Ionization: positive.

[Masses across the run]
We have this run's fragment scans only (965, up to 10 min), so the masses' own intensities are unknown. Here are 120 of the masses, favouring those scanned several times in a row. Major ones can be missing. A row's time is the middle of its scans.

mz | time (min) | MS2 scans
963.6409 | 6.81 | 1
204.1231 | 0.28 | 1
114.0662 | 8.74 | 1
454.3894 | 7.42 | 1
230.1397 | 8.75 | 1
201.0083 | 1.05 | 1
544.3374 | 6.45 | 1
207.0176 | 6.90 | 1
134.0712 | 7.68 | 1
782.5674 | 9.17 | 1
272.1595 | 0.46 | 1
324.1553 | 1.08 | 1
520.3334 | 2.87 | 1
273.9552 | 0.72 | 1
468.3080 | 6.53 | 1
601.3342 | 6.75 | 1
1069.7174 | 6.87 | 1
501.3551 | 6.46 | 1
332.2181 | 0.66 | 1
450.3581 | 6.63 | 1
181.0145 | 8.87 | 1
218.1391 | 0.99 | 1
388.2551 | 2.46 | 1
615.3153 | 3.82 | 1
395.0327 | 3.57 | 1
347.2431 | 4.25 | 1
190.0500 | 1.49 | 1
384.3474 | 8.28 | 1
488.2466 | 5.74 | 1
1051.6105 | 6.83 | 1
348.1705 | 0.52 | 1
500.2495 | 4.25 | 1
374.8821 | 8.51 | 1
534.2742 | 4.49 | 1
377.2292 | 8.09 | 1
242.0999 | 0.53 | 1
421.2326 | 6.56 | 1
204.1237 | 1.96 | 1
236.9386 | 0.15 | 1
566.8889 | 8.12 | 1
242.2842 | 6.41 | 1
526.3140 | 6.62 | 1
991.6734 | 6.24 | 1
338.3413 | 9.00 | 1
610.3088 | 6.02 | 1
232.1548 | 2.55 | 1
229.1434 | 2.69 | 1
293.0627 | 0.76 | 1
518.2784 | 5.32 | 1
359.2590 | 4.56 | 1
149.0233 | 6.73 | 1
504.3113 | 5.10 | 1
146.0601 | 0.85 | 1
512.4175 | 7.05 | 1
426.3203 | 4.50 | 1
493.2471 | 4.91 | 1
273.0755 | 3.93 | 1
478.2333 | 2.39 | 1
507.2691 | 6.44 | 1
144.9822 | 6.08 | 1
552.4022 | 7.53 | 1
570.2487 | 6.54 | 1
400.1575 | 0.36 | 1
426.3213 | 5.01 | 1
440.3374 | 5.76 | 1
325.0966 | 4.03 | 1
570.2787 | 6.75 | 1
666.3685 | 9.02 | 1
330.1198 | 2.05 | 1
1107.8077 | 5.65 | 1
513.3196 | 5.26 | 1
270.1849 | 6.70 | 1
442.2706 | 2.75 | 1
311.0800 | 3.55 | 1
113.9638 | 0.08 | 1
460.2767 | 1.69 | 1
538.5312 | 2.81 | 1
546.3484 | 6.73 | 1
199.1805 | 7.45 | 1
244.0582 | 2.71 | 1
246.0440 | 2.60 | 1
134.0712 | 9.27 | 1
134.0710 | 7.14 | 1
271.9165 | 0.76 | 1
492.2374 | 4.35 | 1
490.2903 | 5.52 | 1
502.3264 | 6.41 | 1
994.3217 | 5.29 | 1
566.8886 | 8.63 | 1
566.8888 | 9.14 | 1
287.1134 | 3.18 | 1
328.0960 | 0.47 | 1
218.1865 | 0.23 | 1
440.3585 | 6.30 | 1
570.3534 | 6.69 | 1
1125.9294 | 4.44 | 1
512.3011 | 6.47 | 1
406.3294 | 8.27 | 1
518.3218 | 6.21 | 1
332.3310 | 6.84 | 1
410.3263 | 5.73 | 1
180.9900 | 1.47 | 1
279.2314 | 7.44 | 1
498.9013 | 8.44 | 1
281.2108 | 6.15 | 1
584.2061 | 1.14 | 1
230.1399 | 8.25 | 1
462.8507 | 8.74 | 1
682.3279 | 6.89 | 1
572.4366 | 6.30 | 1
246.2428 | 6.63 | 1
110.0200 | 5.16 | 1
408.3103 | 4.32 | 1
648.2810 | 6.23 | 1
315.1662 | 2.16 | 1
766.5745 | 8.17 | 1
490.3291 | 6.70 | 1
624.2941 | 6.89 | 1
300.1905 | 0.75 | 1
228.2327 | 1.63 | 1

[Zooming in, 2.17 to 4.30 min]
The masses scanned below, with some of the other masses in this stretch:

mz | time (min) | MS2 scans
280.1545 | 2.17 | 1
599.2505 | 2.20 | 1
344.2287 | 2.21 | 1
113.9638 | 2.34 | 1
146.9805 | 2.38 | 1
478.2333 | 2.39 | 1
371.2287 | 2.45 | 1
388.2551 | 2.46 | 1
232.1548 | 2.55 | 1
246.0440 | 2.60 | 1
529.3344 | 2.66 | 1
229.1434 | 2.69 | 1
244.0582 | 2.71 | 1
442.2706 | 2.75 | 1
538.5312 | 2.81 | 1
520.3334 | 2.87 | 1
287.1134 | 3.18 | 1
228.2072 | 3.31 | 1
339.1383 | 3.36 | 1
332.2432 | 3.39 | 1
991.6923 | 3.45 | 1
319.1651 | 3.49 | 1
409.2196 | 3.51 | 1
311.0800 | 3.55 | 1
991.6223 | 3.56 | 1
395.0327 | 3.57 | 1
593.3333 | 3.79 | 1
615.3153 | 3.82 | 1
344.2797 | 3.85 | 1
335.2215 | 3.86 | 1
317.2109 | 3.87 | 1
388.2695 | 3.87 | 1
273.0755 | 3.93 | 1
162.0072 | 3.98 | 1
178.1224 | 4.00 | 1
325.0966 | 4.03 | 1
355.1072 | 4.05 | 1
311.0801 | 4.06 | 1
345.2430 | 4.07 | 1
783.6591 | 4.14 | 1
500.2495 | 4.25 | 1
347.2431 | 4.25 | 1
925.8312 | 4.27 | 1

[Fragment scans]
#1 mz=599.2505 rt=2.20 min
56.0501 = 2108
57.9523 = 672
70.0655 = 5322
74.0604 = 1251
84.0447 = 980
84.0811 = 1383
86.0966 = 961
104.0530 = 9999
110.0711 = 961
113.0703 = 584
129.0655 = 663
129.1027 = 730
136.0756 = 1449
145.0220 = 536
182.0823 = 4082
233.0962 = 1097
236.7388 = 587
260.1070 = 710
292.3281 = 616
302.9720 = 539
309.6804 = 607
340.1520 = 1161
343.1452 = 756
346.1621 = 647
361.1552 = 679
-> Low-mass fragments fit 136.0756 C8H10NO+, 129.1027 C6H13N2O+, 129.0655 C5H9N2O2+, 110.0711 C5H8N3+, 86.0966 C5H12N+, 84.0811 C5H10N+, 84.0447 C4H6NO+, 74.0604 C3H8NO+, 70.0655 C4H8N+, 56.0501 C3H6N+. No confident formula. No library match.

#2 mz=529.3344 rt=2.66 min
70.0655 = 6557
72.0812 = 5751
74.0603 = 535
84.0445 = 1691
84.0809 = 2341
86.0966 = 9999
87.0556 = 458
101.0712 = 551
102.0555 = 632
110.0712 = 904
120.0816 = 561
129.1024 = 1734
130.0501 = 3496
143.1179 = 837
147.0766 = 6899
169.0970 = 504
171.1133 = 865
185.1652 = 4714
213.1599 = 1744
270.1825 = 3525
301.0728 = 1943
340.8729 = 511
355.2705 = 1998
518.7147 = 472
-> C24H45N6O7+; most likely C24H44N6O7 as [M+H]+. No structure assigned. Class: Carboxylic acids and derivatives.
Assigned peaks:
  355.2705 C18H35N4O3+
  213.1599 C11H21N2O2+
  185.1652 C10H21N2O+
  171.1133 C8H15N2O2+
  169.0970 C8H13N2O2+
  147.0766 C5H11N2O3+
  143.1179 C7H15N2O+
  130.0501 C5H8NO3+
  129.1024 C6H13N2O+
  120.0816 C8H10N+
  110.0712 C5H8N3+
  102.0555 C4H8NO2+
  101.0712 C4H9N2O+
  87.0556 C3H7N2O+
  86.0966 C5H12N+
  84.0809 C5H10N+
  84.0445 C4H6NO+
  74.0603 C3H8NO+
  72.0812 C4H10N+
  70.0655 C4H8N+

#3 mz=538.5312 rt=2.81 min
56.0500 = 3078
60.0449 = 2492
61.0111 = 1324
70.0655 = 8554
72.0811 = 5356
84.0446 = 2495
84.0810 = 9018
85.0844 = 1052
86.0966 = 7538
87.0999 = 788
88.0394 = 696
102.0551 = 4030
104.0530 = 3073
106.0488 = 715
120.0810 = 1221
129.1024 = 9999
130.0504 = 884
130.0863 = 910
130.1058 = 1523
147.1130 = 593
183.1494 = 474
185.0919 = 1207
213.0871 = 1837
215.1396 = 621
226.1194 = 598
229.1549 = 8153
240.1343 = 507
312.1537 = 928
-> Low-mass fragments fit 147.1130 C6H15N2O2+, 130.0863 C6H12NO2+, 130.0504 C5H8NO3+, 129.1024 C6H13N2O+, 120.0810 C8H10N+, 102.0551 C4H8NO2+, 88.0394 C3H6NO2+, 86.0966 C5H12N+, 84.0810 C5H10N+, 84.0446 C4H6NO+, 72.0811 C4H10N+, 70.0655 C4H8N+, 60.0449 C2H6NO+, 56.0500 C3H6N+. Candidate ion formulas, none certain: C33H68N3O2+ 0.17. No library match.

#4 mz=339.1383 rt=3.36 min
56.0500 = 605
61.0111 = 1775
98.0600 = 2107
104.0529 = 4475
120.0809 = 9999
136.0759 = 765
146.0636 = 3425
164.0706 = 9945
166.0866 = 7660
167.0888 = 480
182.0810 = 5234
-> Likely N-acetyl-methionyl-phenylalanine, CSCCC(NC(C)=O)C(=O)NC(Cc1ccccc1)C(=O)O or a close isomer (C16H22N2O4S, [M+H]+). Class: Carboxylic acids and derivatives.
Assigned peaks:
  182.0810 C9H12NO3+
  166.0866 C9H12NO2+
  164.0706 C9H10NO2+
  146.0636 C6H12NOS+
  136.0759 C8H10NO+
  120.0809 C8H10N+
  104.0529 C4H10NS+
  98.0600 C5H8NO+
  61.0111 C2H5S+
  56.0500 C3H6N+

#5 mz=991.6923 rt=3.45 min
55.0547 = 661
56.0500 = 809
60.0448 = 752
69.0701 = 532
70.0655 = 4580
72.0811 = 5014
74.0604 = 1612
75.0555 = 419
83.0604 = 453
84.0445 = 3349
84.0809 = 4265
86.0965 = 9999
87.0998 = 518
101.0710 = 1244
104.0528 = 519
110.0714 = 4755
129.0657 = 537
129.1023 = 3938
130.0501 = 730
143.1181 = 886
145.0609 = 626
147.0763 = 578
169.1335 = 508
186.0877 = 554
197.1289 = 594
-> Low-mass fragments fit 169.1335 C9H17N2O+, 147.0763 C5H11N2O3+, 145.0609 C5H9N2O3+, 143.1181 C7H15N2O+, 130.0501 C5H8NO3+, 129.1023 C6H13N2O+, 129.0657 C5H9N2O2+, 110.0714 C5H8N3+, 101.0710 C4H9N2O+, 86.0965 C5H12N+, 84.0809 C5H10N+, 84.0445 C4H6NO+, 74.0604 C3H8NO+, 72.0811 C4H10N+, 70.0655 C4H8N+, 69.0701 C5H9+, 60.0448 C2H6NO+, 56.0500 C3H6N+, 55.0547 C4H7+. No confident formula. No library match.

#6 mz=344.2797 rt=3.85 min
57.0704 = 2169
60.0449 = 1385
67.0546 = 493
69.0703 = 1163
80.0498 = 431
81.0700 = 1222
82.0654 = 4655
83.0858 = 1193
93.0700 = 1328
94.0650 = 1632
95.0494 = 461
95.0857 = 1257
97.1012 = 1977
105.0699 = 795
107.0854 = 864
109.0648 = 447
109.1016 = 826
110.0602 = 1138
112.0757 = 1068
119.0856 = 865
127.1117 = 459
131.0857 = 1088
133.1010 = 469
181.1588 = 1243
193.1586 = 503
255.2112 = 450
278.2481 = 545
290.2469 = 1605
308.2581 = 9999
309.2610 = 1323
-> Composition C19H38NO4+; not identified further.
Assigned peaks:
  308.2581 C19H34NO2+ (loss of 2 H2O)
  290.2469 C19H32NO+ (loss of 3 H2O)
  278.2481 C18H32NO+
  255.2112 C19H27+
  181.1588 C12H21O+
  133.1010 C10H13+
  131.0857 C10H11+
  127.1117 C8H15O+
  119.0856 C9H11+
  112.0757 C6H10NO+
  110.0602 C6H8NO+
  109.1016 C8H13+
  109.0648 C7H9O+
  107.0854 C8H11+
  105.0699 C8H9+
  97.1012 C7H13+
  95.0857 C7H11+
  95.0494 C6H7O+
  94.0650 C6H8N+
  93.0700 C7H9+
  83.0858 C6H11+
  82.0654 C5H8N+
  81.0700 C6H9+
  80.0498 C5H6N+
  69.0703 C5H9+
  67.0546 C5H7+
  60.0449 C2H6NO+
  57.0704 C4H9+

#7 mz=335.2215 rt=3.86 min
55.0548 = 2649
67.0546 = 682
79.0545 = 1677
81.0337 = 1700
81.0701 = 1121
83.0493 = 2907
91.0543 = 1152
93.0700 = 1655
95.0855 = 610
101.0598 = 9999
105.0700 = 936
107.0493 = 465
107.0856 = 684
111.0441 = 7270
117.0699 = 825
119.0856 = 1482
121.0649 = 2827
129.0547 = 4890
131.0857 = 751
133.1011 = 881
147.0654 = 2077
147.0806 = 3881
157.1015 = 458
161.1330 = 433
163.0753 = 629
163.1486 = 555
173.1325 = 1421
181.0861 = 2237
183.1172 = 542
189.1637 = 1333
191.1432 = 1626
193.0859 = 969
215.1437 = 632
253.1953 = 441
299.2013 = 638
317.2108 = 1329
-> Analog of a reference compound (CCC=CCC(O)C=CC1C(O)CC2OC(=CCCCC(=O)O)CC21); mass difference -15.9949, -O. Likely C20H30O4, observed as [M+H]+. The formula is firmer than the structure.
Assigned peaks:
  317.2108 C20H29O3+ (loss of H2O)
  299.2013 C20H27O2+ (loss of 2 H2O)
  181.0861 C10H13O3+
  163.0753 C10H11O2+
  157.1015 C12H13+
  147.0806 C10H11O+
  147.0654 C6H11O4+
  131.0857 C10H11+
  129.0547 C6H9O3+
  121.0649 C8H9O+
  119.0856 C9H11+
  117.0699 C9H9+
  111.0441 C6H7O2+
  107.0856 C8H11+
  105.0700 C8H9+
  101.0598 C5H9O2+
  95.0855 C7H11+
  93.0700 C7H9+
  91.0543 C7H7+
  83.0493 C5H7O+
  81.0701 C6H9+
  79.0545 C6H7+
  67.0546 C5H7+
  55.0548 C4H7+

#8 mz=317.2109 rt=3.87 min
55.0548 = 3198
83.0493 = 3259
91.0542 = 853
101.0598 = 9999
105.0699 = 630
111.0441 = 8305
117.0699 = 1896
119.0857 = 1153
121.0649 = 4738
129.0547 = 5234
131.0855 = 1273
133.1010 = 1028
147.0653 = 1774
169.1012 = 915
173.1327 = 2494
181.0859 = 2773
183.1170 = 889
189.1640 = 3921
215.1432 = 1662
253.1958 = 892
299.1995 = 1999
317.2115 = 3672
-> Appears at about the same time as scan 7, and the two masses fit one molecule, C20H30O4, as [M+H]+ there and [M+H-H2O]+ here. That would make the ion C20H29O3+.
Assigned peaks:
  317.2115 C20H29O3+ precursor
  253.1958 C19H25+ (loss of CH2O2 + H2O)
  215.1432 C15H19O+
  189.1640 C14H21+
  183.1170 C14H15+
  181.0859 C10H13O3+
  173.1327 C13H17+
  169.1012 C13H13+
  133.1010 C10H13+
  131.0855 C10H11+
  129.0547 C6H9O3+
  121.0649 C8H9O+
  119.0857 C9H11+
  117.0699 C9H9+
  111.0441 C6H7O2+
  105.0699 C8H9+
  101.0598 C5H9O2+
  91.0542 C7H7+
  83.0493 C5H7O+
  55.0548 C4H7+

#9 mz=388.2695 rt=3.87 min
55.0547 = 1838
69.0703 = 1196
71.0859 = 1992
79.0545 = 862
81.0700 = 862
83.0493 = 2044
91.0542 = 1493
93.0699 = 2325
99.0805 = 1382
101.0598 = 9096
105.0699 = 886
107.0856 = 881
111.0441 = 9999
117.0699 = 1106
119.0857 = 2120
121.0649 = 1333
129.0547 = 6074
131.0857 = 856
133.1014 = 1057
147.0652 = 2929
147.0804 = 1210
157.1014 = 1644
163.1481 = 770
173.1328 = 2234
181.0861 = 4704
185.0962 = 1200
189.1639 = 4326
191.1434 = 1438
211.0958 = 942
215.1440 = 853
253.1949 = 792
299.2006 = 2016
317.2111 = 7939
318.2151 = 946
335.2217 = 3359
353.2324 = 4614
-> [M+NH4]+ of C20H34O6; best candidate, uncertain: 6-keto-PGF1a, CCCCCC(O)C=CC1C(O)CC(O)C1CC(=O)CCCCC(=O)O. Class: Fatty Acyls.
Assigned peaks:
  353.2324 C20H33O5+ (loss of H2O + NH3)
  335.2217 C20H31O4+ (loss of 2 H2O + NH3)
  317.2111 C20H29O3+
  299.2006 C20H27O2+
  253.1949 C19H25+
  211.0958 C11H15O4+
  191.1434 C13H19O+
  189.1639 C14H21+
  185.0962 C13H13O+
  181.0861 C10H13O3+
  173.1328 C13H17+
  163.1481 C12H19+
  157.1014 C12H13+
  147.0804 C10H11O+
  147.0652 C6H11O4+
  133.1014 C10H13+
  131.0857 C10H11+
  129.0547 C6H9O3+
  121.0649 C8H9O+
  119.0857 C9H11+
  117.0699 C9H9+
  111.0441 C6H7O2+
  107.0856 C8H11+
  105.0699 C8H9+
  101.0598 C5H9O2+
  99.0805 C6H11O+
  93.0699 C7H9+
  91.0542 C7H7+
  83.0493 C5H7O+
  81.0700 C6H9+
  79.0545 C6H7+
  71.0859 C5H11+
  69.0703 C5H9+
  55.0547 C4H7+
Candidates for C20H34O6 [M+NH4]+, with the chance of each:
  6-keto-PGF1a, CCCCCC(O)C=CC1C(O)CC(O)C1CC(=O)CCCCC(=O)O, p=0.60
  CCCCCC(O)C=CC1C(O)CC2OC(C(O)CCCC(=O)O)CC21, p=0.05
  CCCCCC=CCC(O)C=CC(O)C1CC(O)C(CCCC(=O)O)O1, p=0.04
  other, p=0.31

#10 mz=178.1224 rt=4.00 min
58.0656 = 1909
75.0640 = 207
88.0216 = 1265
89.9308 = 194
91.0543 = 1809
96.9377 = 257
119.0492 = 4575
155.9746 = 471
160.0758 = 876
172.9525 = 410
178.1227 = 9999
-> Composition C11H16NO+; not identified further.
Assigned peaks:
  178.1227 C11H16NO+ precursor
  119.0492 C8H7O+ (loss of C3H9N)
  91.0543 C7H7+ (loss of C4H9NO)
  58.0656 C3H8N+
Candidates for C11H16NO [M]+, with the chance of each:
  (3-formylphenyl)methyl-trimethylazanium, C[N+](C)(C)Cc1cccc(C=O)c1, p=0.34
  (2-formylphenyl)methyl-trimethylazanium, C[N+](C)(C)Cc1ccccc1C=O, p=0.27
  trimethyl(phenacyl)azanium, C[N+](C)(C)CC(=O)c1ccccc1, p=0.16
  (4-formylphenyl)methyl-trimethylazanium, C[N+](C)(C)Cc1ccc(C=O)cc1, p=0.04
  other, p=0.19

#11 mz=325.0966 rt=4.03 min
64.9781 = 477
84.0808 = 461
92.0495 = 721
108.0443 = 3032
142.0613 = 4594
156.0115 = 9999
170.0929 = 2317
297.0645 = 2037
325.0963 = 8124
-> C13H17N4O4S+; most likely C13H16N4O4S as [M+H]+. No structure assigned. Class: Benzene and substituted derivatives.
Assigned peaks:
  325.0963 C13H17N4O4S+ precursor
  297.0645 C11H13N4O4S+ (loss of C2H4)
  170.0929 C7H12N3O2+
  156.0115 C6H6NO2S+
  142.0613 C5H8N3O2+
  108.0443 C6H6NO+
  92.0495 C6H6N+
  84.0808 C5H10N+
Candidates for C13H16N4O4S [M+H]+, with the chance of each:
  CCOc1nc(NS(=O)(=O)c2ccc(N)cc2)cc(OC)n1 (in silico), p=0.09
  CCOc1cc(NS(=O)(=O)c2ccc(N)cc2)nc(OC)n1 (in silico), p=0.05
  CCOc1cc(OC)nc(NS(=O)(=O)c2ccc(N)cc2)n1 (in silico), p=0.03
  other, p=0.83

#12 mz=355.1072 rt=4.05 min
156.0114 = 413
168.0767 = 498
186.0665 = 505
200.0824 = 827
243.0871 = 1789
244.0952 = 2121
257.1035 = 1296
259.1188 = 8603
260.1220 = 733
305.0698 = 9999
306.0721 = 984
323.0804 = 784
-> C14H19N4O5S+; most likely C14H18N4O5S as [M+H]+. No structure assigned.
Assigned peaks:
  323.0804 C13H15N4O4S+ (loss of CH4O)
  305.0698 C13H13N4O3S+
  259.1188 C13H15N4O2+ (loss of CH4O3S)
  257.1035 C13H13N4O2+
  244.0952 C12H12N4O2+•
  243.0871 C12H11N4O2+
  200.0824 C11H10N3O+
  186.0665 C10H8N3O+
  168.0767 C7H10N3O2+
  156.0114 C6H6NO2S+

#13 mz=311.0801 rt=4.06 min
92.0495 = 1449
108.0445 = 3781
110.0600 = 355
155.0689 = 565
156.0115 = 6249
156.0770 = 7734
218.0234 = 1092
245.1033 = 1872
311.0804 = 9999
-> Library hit: Sulfadimethoxine; C12H14N4O4S; [M+H]+; COc1cc(NS(=O)(=O)c2ccc(N)cc2)nc(OC)n1. The spectrum does not separate it from Sulfadoxine (COc1ncnc(NS(=O)(=O)c2ccc(N)cc2)c1OC). Class: Benzenoids / Benzene and substituted derivatives.
Assigned peaks:
  311.0804 C12H15N4O4S+ precursor
  245.1033 C12H13N4O2+ (loss of H2O2S)
  218.0234 C6H8N3O4S+ (loss of C6H7N)
  156.0770 C6H10N3O2+
  156.0115 C6H6NO2S+
  110.0600 C6H8NO+
  108.0445 C6H6NO+
  92.0495 C6H6N+

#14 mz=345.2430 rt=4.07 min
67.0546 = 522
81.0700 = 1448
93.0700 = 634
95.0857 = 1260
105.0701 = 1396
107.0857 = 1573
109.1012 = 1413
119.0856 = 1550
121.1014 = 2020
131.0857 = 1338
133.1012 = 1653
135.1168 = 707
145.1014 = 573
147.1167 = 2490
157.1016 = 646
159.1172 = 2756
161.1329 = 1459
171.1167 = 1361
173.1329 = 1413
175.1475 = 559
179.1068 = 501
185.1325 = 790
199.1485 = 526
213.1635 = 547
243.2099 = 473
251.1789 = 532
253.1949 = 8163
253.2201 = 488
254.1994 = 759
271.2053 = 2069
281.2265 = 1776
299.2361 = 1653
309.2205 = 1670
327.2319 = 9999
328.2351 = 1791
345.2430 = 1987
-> Composition C22H33O3+; not identified further.
Assigned peaks:
  345.2430 C22H33O3+ precursor
  327.2319 C22H31O2+ (loss of H2O)
  309.2205 C22H29O+ (loss of 2 H2O)
  299.2361 C21H31O+ (loss of CH2O2)
  281.2265 C21H29+ (loss of CH2O2 + H2O)
  271.2053 C19H27O+ (loss of C3H6O2)
  253.1949 C19H25+ (loss of C3H8O3)
  251.1789 C19H23+
  213.1635 C16H21+
  199.1485 C15H19+
  185.1325 C14H17+
  179.1068 C11H15O2+
  175.1475 C13H19+
  173.1329 C13H17+
  171.1167 C13H15+
  161.1329 C12H17+
  159.1172 C12H15+
  157.1016 C12H13+
  147.1167 C11H15+
  145.1014 C11H13+
  135.1168 C10H15+
  133.1012 C10H13+
  131.0857 C10H11+
  121.1014 C9H13+
  119.0856 C9H11+
  109.1012 C8H13+
  107.0857 C8H11+
  105.0701 C8H9+
  95.0857 C7H11+
  93.0700 C7H9+
  81.0700 C6H9+
  67.0546 C5H7+
Candidates, with the chance of each:
  Dinorhyocholic acid, CC(C(=O)O)C1CCC2C3C(O)C(O)C4CC(O)CCC4(C)C3CCC12C as [M+H-2H2O]+, p=0.17
  CC1C(=O)OC2CC3C4CCC5CC6OC6CC5(C)C4CCC3(C)C21 as [M+H]+, p=0.09
  CC1C(=O)OC2CC3C4CCC5CC(O)C(O)CC5(C)C4CCC3(C)C21 as [M+H-H2O]+, p=0.07
  CC(C(=O)O)C1CCC2C3CC(=O)C45CC4CCC5(C)C3CCC12C as [M+H]+, p=0.04
  CC1C(=O)OC2CC3C4CCC5CC(=O)CCC5(C)C4CCC3(C)C21 as [M+H]+, p=0.04
  other, p=0.59

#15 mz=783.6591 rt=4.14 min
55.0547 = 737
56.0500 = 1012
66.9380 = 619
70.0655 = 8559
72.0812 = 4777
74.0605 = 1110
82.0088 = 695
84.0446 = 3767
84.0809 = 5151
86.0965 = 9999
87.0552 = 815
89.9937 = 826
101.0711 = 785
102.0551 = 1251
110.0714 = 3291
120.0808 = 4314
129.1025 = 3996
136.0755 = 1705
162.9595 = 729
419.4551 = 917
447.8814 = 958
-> Low-mass fragments fit 136.0755 C8H10NO+, 129.1025 C6H13N2O+, 120.0808 C8H10N+, 110.0714 C5H8N3+, 102.0551 C4H8NO2+, 101.0711 C4H9N2O+, 87.0552 C3H7N2O+, 86.0965 C5H12N+, 84.0809 C5H10N+, 84.0446 C4H6NO+, 74.0605 C3H8NO+, 72.0812 C4H10N+, 70.0655 C4H8N+, 56.0500 C3H6N+, 55.0547 C4H7+. No confident formula. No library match.

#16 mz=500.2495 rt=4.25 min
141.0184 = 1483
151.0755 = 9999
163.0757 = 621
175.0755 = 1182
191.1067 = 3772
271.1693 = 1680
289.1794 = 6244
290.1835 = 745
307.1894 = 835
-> C24H38NO10+; most likely C24H34O10 as [M+NH4]+. No structure assigned.
Assigned peaks:
  289.1794 C18H25O3+
  271.1693 C18H23O2+
  191.1067 C12H15O2+
  175.0755 C11H11O2+
  163.0757 C10H11O2+
  151.0755 C9H11O2+
  141.0184 C6H5O4+

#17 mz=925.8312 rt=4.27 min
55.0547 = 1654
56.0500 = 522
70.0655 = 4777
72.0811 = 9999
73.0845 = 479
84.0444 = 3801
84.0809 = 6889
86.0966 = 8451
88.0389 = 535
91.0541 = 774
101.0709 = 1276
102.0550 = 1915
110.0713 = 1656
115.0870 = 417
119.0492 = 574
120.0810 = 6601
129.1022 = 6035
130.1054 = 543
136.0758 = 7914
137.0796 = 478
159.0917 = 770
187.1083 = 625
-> Low-mass fragments fit 159.0917 C10H11N2+, 136.0758 C8H10NO+, 129.1022 C6H13N2O+, 120.0810 C8H10N+, 110.0713 C5H8N3+, 102.0550 C4H8NO2+, 101.0709 C4H9N2O+, 91.0541 C7H7+, 88.0389 C3H6NO2+, 86.0966 C5H12N+, 84.0809 C5H10N+, 84.0444 C4H6NO+, 72.0811 C4H10N+, 70.0655 C4H8N+, 56.0500 C3H6N+, 55.0547 C4H7+. No confident formula. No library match.

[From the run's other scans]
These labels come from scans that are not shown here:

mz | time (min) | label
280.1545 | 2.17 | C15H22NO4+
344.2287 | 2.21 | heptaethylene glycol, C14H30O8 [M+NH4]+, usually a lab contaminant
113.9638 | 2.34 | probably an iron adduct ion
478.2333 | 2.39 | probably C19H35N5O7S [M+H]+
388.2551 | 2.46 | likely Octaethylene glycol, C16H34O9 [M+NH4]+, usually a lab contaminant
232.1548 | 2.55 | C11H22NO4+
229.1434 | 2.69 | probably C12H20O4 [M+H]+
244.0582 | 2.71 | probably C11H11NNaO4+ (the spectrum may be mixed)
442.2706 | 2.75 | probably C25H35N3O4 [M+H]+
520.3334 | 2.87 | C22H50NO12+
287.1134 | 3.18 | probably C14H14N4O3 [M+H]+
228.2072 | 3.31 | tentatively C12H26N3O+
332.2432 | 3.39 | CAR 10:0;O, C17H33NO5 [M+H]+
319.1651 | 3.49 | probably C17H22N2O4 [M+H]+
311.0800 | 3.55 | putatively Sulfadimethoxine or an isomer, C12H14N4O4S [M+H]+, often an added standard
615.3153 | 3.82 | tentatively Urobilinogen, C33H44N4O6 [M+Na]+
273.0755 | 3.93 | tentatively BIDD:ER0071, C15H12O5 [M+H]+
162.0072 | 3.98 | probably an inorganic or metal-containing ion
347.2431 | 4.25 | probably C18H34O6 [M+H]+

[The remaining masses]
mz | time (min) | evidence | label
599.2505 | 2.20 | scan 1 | unlabelled
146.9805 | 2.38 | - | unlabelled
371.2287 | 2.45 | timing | probably [M+H]+ of the molecule that gives 388.2551 (likely Octaethylene glycol), usually a lab contaminant
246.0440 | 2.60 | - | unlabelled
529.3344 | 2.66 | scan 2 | probably C24H44N6O7 [M+H]+
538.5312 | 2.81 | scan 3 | unlabelled
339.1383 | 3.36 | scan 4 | likely N-acetyl-methionyl-phenylalanine or an isomer, C16H22N2O4S [M+H]+
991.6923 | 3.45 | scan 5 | unlabelled
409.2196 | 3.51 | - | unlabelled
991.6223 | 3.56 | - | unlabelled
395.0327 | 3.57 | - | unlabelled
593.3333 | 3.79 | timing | probably [M+H]+ of the molecule that gives 615.3153 (tentatively Urobilinogen)
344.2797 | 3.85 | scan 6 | C19H38NO4+
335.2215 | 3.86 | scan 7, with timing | probably [M+H-2H2O]+ of the molecule that gives 388.2695 (tentatively 6-keto-PGF1a)
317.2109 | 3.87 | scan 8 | C20H29O3+
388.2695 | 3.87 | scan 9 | tentatively 6-keto-PGF1a, C20H34O6 [M+NH4]+
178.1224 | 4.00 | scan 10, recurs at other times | C11H16NO+ (perhaps background, or a peak's tail)
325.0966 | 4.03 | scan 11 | probably C13H16N4O4S [M+H]+
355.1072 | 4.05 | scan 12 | probably C14H18N4O5S [M+H]+
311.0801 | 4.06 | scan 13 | putatively Sulfadimethoxine or an isomer, C12H14N4O4S [M+H]+, often an added standard
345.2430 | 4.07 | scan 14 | C22H33O3+
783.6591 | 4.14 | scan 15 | unlabelled
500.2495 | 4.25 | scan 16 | probably C24H34O10 [M+NH4]+
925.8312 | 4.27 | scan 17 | unlabelled

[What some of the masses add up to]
- At 2.46 min, 2 masses probably come from one molecule, likely Octaethylene glycol (C16H34O9), usually a lab contaminant: 388.2551 [M+NH4]+ and 371.2287 [M+H]+.
- At 3.82 min, 2 masses probably come from one molecule, tentatively Urobilinogen (C33H44N4O6): 615.3153 [M+Na]+ and 593.3333 [M+H]+.
- At 3.87 min, 2 masses probably come from one molecule, tentatively 6-keto-PGF1a (C20H34O6): 388.2695 [M+NH4]+ and 335.2215 [M+H-2H2O]+.